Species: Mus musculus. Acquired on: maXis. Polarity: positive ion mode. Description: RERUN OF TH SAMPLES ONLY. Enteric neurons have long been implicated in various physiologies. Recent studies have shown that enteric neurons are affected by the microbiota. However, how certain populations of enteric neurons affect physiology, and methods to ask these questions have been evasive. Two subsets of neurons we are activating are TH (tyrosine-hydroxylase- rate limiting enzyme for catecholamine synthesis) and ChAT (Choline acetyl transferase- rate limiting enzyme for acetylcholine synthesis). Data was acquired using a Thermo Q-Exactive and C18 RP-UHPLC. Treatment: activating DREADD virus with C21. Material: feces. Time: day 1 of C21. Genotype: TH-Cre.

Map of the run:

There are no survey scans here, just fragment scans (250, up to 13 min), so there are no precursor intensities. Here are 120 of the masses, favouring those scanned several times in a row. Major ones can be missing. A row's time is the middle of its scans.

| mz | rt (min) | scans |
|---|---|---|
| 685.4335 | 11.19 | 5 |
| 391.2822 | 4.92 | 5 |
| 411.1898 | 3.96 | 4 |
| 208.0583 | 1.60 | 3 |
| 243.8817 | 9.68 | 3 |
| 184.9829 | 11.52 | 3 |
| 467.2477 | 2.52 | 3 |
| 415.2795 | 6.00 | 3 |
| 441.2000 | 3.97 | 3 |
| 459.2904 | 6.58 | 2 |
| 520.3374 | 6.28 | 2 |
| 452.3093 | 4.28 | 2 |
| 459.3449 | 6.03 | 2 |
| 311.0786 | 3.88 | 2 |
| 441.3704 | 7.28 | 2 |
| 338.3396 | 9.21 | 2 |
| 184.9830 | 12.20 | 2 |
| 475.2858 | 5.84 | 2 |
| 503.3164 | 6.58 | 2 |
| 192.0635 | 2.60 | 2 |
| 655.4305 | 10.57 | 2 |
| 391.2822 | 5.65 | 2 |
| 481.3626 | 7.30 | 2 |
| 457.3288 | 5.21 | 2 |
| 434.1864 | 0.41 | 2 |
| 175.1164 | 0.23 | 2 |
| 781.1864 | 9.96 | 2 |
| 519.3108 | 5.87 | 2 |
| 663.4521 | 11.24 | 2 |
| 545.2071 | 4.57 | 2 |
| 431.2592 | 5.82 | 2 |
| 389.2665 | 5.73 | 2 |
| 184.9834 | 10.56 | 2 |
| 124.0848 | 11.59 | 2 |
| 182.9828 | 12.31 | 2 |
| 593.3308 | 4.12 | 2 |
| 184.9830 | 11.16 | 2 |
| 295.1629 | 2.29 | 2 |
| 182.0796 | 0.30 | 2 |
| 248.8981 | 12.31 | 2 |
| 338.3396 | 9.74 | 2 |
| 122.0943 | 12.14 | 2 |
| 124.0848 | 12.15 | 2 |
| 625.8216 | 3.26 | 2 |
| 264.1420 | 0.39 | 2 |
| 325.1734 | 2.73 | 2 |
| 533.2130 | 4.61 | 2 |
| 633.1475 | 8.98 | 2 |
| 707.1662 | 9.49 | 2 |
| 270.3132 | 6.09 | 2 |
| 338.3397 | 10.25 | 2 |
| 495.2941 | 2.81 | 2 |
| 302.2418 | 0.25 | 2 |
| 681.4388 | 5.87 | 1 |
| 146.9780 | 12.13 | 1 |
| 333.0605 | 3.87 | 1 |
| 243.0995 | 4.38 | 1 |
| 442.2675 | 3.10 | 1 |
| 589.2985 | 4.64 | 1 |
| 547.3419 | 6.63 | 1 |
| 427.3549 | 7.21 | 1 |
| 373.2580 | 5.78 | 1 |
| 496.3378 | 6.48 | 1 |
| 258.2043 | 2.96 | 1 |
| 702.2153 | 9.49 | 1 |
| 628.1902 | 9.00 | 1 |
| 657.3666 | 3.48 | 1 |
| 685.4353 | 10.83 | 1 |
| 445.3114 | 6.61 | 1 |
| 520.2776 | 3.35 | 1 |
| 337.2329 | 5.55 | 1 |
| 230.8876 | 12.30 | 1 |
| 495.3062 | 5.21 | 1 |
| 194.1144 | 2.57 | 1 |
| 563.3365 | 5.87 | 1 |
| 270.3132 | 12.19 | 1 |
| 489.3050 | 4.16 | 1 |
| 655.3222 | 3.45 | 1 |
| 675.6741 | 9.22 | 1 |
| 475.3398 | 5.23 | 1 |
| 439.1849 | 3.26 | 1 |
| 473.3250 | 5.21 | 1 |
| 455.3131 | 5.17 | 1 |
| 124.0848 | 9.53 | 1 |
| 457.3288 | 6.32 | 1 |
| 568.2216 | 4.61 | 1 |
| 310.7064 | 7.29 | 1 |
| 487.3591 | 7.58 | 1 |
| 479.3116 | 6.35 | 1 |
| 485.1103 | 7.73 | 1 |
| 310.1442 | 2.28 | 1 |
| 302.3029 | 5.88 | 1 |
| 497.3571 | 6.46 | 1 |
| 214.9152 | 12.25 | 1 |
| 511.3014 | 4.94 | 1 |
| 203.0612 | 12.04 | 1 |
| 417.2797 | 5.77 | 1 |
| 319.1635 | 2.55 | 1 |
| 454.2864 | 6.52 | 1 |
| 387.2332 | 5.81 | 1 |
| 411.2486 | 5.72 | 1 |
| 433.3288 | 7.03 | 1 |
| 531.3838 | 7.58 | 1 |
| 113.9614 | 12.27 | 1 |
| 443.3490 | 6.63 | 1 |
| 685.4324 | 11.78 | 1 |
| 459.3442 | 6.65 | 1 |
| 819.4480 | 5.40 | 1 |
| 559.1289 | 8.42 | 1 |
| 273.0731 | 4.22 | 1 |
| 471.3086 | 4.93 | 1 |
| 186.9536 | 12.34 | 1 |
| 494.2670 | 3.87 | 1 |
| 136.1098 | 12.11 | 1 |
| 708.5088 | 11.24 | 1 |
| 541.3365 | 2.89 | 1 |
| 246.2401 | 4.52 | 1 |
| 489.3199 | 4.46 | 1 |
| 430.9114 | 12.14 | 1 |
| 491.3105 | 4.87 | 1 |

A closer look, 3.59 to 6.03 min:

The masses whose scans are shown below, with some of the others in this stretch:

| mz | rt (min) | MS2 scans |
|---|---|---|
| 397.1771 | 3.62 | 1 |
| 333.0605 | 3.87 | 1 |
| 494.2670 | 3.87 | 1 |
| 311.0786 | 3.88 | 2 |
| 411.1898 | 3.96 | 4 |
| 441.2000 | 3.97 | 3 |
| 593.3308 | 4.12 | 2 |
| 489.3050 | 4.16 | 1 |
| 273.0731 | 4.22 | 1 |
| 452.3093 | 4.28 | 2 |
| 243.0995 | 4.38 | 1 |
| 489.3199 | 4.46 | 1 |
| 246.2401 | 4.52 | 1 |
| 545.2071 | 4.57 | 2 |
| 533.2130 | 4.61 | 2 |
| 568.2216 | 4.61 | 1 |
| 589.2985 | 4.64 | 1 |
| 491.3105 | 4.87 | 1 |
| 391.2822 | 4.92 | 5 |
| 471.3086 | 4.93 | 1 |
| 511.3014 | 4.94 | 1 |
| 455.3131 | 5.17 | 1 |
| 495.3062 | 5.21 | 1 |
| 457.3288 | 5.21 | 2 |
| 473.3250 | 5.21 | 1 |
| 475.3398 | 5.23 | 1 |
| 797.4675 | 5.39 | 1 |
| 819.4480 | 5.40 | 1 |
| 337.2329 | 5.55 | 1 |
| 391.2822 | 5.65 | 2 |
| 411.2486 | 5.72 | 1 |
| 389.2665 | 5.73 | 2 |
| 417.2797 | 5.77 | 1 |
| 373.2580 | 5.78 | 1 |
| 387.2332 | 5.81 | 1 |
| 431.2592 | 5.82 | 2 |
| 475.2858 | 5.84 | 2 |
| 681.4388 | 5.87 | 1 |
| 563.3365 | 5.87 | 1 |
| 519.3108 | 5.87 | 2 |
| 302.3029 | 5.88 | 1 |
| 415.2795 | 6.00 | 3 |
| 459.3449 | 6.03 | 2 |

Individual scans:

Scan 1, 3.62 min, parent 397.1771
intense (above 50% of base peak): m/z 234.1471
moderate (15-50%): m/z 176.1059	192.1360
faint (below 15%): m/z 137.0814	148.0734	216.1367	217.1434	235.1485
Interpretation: Best ion formula, uncertain: C19H29N2O5S+.
Fragment ions:
  234.1471 C14H20NO2+ loss of C5H9NO3S
  216.1367 C14H18NO+ loss of C5H11NO4S
  192.1360 C12H18NO+
  176.1059 C11H14NO+
  148.0734 C9H10NO+

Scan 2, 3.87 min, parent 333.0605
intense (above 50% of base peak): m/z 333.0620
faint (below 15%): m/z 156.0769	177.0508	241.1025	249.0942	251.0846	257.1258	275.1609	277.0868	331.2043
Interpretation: Ion formula C12H14N4NaO4S+; adduct and structure open. Another ion of the same compound would help confirm this.

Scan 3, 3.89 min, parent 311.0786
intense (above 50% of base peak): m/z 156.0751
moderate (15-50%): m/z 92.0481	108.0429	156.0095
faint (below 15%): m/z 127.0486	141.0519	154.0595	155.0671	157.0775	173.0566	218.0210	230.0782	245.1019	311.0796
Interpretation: [M+H]+, C12H14N4O4S, COc1cc(NS(=O)(=O)c2ccc(N)cc2)nc(OC)n1, Sulfadimethoxine [level 2] Alternative with the same formula: Sulfadoxine (COc1ncnc(NS(=O)(=O)c2ccc(N)cc2)c1OC).
Fragment ions:
  311.0796 C12H15N4O4S+ precursor
  245.1019 C12H13N4O2+ loss of H2O2S
  218.0210 C6H8N3O4S+ loss of C6H7N
  156.0751 C6H10N3O2+ loss of C6H5NO2S
  156.0095 C6H6NO2S+ loss of C6H9N3O2
  154.0595 C6H8N3O2+ loss of C6H7NO2S
  127.0486 C5H7N2O2+ loss of C7H8N2O2S
  108.0429 C6H6NO+
  92.0481 C6H6N+

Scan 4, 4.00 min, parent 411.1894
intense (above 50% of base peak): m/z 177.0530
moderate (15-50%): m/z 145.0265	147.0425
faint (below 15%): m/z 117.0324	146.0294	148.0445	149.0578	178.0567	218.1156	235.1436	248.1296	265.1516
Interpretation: Likely COc1cc(C=CC(=O)NCCCCNC(=O)C=Cc2ccc(O)cc2)ccc1O (C23H26N2O5, [M+H]+).
Ranked candidates for C23H26N2O5 [M+H]+:
  COc1cc(C=CC(=O)NCCCCNC(=O)C=Cc2ccc(O)cc2)ccc1O: 72%
  Coumaroyl feruloylputrescine, COc1cc(C=CC(=O)N(CCCCN)C(=O)C=Cc2ccc(O)cc2)ccc1O: 4%
  not listed: 24%
Fragment ions:
  265.1516 C14H21N2O3+ loss of C9H6O2
  218.1156 C13H16NO2+ (piece *CCCCNC(=O)C=Cc1ccc(O)cc1)
  177.0530 C10H9O3+ feruloyl acylium
  147.0425 C9H7O2+ coumaroyl acylium
  145.0265 C9H5O2+

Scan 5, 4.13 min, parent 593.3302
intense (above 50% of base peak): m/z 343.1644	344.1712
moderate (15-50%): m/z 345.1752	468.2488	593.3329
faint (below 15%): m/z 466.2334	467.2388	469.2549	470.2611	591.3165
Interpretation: Ion C33H45N4O6+, likely [M+H]+ of C33H44N4O6; structure open.
Ranked candidates for C33H44N4O6 [M+H]+:
  CCC1=C(C)C(=O)NC1CC1=NC(=Cc2[nH]c(CC3NC(=O)C(CC)C3C)c(C)c2CCC(=O)O)C(CCC(=O)O)=C1C (in silico): 12%
  CCC=C(C)C(Cc1[nH]c(C=C2N=C(CC3NC(=O)C(C)=C3CC)C(C)=C2CCC(=O)O)c(CCC(=O)O)c1C)NC=O: 4%
  not listed: 84%
Fragment ions:
  593.3329 C33H45N4O6+ precursor
  469.2549 C28H37O6+ loss of C5H8N4
  468.2488 C31H34NO3+
  467.2388 C28H35O6+ loss of C5H10N4
  466.2334 C31H32NO3+
  344.1712 C22H22N3O+

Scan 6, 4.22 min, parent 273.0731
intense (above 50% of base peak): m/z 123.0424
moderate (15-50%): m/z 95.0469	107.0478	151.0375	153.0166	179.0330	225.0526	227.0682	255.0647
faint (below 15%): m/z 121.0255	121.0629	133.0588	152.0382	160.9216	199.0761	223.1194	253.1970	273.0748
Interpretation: [M+H]+ of C15H12O5; best candidate, uncertain: BIDD:ER0071, O=C1c2c(O)cc(O)cc2OCC1c1ccc(O)cc1. Class: Isoflavonoids.
Ranked candidates for C15H12O5 [M+H]+:
  BIDD:ER0071, O=C1c2c(O)cc(O)cc2OCC1c1ccc(O)cc1: 50%
  6-Hydroxydihydrodaidzein, O=C1c2cc(O)c(O)cc2OCC1c1ccc(O)cc1: 18%
  8-Hydroxydihydrodaidzein, O=C1c2ccc(O)c(O)c2OCC1c1ccc(O)cc1: 5%
  7,8-dihydroxy-3-(4-hydroxyphenyl)-3,4-dihydrochromen-2-one, O=C1Oc2c(ccc(O)c2O)CC1c1ccc(O)cc1: 4%
  not listed: 23%
Fragment ions:
  273.0748 C15H13O5+ precursor
  227.0682 C14H11O3+ loss of CH2O2
  225.0526 C14H9O3+ loss of CH4O2
  179.0330 C9H7O4+ loss of C6H6O
  153.0166 C7H5O4+ loss of C8H8O
  151.0375 C8H7O3+ loss of C7H6O2
  123.0424 C7H7O2+ loss of C8H6O3
  121.0629 C8H9O+ loss of C7H4O4
  107.0478 C7H7O+ loss of C8H6O4

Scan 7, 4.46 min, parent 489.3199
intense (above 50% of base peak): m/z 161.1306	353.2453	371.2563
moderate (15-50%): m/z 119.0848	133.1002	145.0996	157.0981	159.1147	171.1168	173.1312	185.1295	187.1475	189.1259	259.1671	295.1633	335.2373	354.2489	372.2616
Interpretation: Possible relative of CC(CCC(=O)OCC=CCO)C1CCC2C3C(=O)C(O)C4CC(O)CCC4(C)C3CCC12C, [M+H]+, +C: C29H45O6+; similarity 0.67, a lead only. Low-mass fragments fit 173.1312 C13H17+, 161.1306 C12H17+, 159.1147 C12H15+, 145.0996 C11H13+, 133.1002 C10H13+, 119.0848 C9H11+.

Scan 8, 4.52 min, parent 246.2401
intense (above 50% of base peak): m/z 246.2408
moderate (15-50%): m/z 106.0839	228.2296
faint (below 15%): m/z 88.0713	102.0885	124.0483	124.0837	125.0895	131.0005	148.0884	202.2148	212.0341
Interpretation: Ion formula C14H32NO2+; adduct and structure open. A better scan would help confirm this.

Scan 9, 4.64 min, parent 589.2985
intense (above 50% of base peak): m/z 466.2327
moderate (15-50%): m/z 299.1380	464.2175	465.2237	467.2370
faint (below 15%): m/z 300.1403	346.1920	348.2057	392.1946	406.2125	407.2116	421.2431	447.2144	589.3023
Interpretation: Ion C33H41N4O6+, likely [M+H]+ of C33H40N4O6; structure open.
Ranked candidates for C33H40N4O6 [M+H]+:
  CC=C1C(=CC2=NC(=Cc3[nH]c(CC4NC(=O)C(CC)=C4C)c(C)c3CCC(=O)O)C(CCC(=O)O)=C2C)NC(=O)C1C (in silico): 13%
  not listed: 87%
Fragment ions:
  589.3023 C33H41N4O6+ precursor
  466.2327 C31H32NO3+ loss of C2H9N3O3
  465.2237 C28H33O6+ loss of C5H8N4
  464.2175 C31H30NO3+
  407.2116 C21H31N2O6+ loss of C12H10N2
  406.2125 C29H28NO+ loss of C4H13N3O5
  346.1920 C15H28N3O6+

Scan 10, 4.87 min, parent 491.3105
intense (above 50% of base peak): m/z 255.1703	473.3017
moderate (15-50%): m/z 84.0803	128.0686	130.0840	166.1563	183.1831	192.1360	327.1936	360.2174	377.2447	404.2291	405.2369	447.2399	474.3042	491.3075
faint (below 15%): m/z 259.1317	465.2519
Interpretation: Tentative formulas, best first: C24H47N2O6S+, score 0.23. Low-mass fragments fit 84.0803 C5H10N+.

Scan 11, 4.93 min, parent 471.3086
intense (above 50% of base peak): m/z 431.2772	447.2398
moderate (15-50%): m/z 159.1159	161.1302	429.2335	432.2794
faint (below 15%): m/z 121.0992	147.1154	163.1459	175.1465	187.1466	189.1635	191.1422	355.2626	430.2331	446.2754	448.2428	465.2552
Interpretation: Ion C29H43O5+, likely [M+H]+ of C29H42O5; structure open. A better scan would help confirm this.
Fragment ions:
  431.2772 C26H39O5+ loss of C3H4
  191.1422 C13H19O+
  187.1466 C14H19+
  175.1465 C13H19+
  163.1459 C12H19+
  161.1302 C12H17+
  159.1159 C12H15+
  147.1154 C11H15+
  121.0992 C9H13+

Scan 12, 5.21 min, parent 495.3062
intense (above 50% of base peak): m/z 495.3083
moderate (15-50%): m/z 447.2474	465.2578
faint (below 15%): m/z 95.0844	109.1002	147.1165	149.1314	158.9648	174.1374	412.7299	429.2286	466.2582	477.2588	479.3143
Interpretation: Low-mass fragments fit 149.1314 C11H17+, 109.1002 C8H13+, 95.0844 C7H11+.

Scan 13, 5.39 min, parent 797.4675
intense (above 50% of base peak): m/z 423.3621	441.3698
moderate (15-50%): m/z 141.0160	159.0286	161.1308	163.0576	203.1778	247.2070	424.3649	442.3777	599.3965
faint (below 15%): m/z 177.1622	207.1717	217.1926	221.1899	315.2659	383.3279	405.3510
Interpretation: Ion formula C42H69O14+; adduct and structure open. Class: Prenol lipids.
Fragment ions:
  599.3965 C29H59O12+ loss of C13H10O2
  442.3777 C30H50O2+•
  441.3698 C30H49O2+
  405.3510 C23H49O5+
  383.3279 C27H43O+
  315.2659 C22H35O+
  217.1926 C16H25+
  207.1717 C14H23O+
  203.1778 C15H23+
  177.1622 C13H21+
  163.0576 C6H11O5+
  161.1308 C12H17+
  141.0160 C6H5O4+

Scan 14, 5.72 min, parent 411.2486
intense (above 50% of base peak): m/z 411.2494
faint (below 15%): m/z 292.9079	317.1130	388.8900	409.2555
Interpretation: Best ion formula, uncertain: C24H36NaO4+.

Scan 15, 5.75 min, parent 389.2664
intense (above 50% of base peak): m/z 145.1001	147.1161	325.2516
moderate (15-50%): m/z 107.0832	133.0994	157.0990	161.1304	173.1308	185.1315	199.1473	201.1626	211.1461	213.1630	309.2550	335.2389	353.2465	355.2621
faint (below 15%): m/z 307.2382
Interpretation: Ion formula C24H37O4+; adduct and structure open.
Fragment ions:
  309.2550 C23H33+ loss of CH4O4
  307.2382 C23H31+
  213.1630 C16H21+ loss of C8H16O4
  211.1461 C16H19+ loss of C8H18O4
  201.1626 C15H21+ loss of C9H16O4
  199.1473 C15H19+ loss of C9H18O4
  185.1315 C14H17+
  173.1308 C13H17+
  161.1304 C12H17+
  157.0990 C12H13+
  147.1161 C11H15+
  145.1001 C11H13+
  133.0994 C10H13+

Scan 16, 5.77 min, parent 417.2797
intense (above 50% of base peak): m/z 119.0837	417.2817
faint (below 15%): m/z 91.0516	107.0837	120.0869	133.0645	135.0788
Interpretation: Tentative formulas, best first: C20H42NaO7+, score 0.30. Low-mass fragments fit 119.0837 C9H11+.

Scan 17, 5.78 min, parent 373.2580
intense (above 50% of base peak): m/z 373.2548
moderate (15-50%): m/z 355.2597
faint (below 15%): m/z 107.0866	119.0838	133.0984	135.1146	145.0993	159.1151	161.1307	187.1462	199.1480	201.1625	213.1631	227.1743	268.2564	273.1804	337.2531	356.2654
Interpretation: Low-mass fragments fit 161.1307 C12H17+, 159.1151 C12H15+, 145.0993 C11H13+, 119.0838 C9H11+.

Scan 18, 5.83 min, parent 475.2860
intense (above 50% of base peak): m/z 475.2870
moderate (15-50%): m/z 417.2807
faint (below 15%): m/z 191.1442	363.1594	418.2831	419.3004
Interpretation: Tentative formulas, best first: C28H43O4S+, score 0.10.

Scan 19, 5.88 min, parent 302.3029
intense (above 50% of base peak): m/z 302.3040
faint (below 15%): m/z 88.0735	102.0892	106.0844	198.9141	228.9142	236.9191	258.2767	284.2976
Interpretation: Ion formula C18H40NO2+; adduct and structure open. A better scan would help confirm this.

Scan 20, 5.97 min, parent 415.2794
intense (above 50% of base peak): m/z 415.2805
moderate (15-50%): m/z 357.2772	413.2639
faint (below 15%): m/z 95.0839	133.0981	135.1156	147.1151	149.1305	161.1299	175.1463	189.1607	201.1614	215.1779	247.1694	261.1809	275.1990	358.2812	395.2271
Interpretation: Ion formula C24H40NaO4+; adduct and structure open.
Fragment ions:
  415.2805 C24H40NaO4+ precursor
  357.2772 C24H37O2+
  275.1990 C18H27O2+ loss of C6H13NaO2
  215.1779 C16H23+
  201.1614 C15H21+
  175.1463 C13H19+
  161.1299 C12H17+
  149.1305 C11H17+
  147.1151 C11H15+
  135.1156 C10H15+
  95.0839 C7H11+

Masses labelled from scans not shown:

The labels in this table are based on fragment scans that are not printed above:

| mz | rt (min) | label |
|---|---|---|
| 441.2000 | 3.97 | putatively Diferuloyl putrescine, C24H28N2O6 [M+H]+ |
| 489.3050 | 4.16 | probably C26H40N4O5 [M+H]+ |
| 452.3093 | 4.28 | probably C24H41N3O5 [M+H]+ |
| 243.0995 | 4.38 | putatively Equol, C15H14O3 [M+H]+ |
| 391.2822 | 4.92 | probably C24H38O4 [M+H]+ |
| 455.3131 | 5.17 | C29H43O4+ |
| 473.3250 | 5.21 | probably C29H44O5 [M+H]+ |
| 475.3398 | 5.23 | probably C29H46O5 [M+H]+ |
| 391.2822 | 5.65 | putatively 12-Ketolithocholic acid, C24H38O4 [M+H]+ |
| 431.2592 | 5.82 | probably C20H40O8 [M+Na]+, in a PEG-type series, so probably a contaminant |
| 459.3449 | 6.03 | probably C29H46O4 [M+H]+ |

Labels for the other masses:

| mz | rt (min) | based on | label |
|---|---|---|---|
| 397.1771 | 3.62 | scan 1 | tentatively C19H29N2O5S+ |
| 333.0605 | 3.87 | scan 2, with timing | probably [M+Na]+ of the molecule that gives 311.0786 (putatively Sulfadimethoxine or an isomer), often an added standard |
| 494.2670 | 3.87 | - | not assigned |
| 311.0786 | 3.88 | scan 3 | putatively Sulfadimethoxine or an isomer, C12H14N4O4S [M+H]+, often an added standard |
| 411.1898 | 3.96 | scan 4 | likely COc1cc(C=CC(=O)NCCCCNC(=O)C=Cc2ccc(O)cc2)ccc1O, C23H26N2O5 [M+H]+ |
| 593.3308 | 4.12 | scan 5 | probably C33H44N4O6 [M+H]+ |
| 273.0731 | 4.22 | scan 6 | tentatively BIDD:ER0071, C15H12O5 [M+H]+ |
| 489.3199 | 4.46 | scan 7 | not assigned |
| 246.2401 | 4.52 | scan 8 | probably C14H32NO2+ |
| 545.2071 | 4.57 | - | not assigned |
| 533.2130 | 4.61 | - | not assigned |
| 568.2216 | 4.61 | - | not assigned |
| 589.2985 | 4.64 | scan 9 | probably C33H40N4O6 [M+H]+ |
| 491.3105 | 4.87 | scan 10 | not assigned |
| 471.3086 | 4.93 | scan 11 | probably C29H42O5 [M+H]+ |
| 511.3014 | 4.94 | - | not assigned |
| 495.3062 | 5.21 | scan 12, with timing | probably [M+Na]+ of the molecule that gives 473.3250 (C29H44O5) |
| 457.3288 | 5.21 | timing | probably [M+H-H2O]+ of the molecule that gives 475.3398 (C29H46O5) |
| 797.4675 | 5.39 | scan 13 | C42H69O14+ |
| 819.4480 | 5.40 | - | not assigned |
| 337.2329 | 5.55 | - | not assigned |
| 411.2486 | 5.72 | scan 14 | tentatively C24H36NaO4+ |
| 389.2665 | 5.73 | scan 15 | C24H37O4+ |
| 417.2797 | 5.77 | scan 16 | not assigned |
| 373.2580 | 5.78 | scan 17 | not assigned |
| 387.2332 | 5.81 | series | likely a PEG-type polymer or detergent, one of a series 44.026 Da apart in neutral mass |
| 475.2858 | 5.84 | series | likely a PEG-type polymer or detergent, one of a series 44.026 Da apart in neutral mass |
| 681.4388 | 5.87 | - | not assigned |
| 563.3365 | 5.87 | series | likely a PEG-type polymer or detergent, one of a series 44.026 Da apart in neutral mass |
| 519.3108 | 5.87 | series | likely a PEG-type polymer or detergent, one of a series 44.026 Da apart in neutral mass |
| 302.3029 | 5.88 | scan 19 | probably C18H40NO2+ |
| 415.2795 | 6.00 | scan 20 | C24H40NaO4+ |

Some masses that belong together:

- At 3.88 min, 2 masses probably come from one molecule, putatively Sulfadimethoxine or an isomer (C12H14N4O4S), often an added standard: 311.0786 [M+H]+ and 333.0605 [M+Na]+.
- At 5.21 min, 2 masses probably come from one molecule, C29H44O5: 473.3250 [M+H]+ and 495.3062 [M+Na]+.
- At 5.23 min, 2 masses probably come from one molecule, C29H46O5: 475.3398 [M+H]+ and 457.3288 [M+H-H2O]+.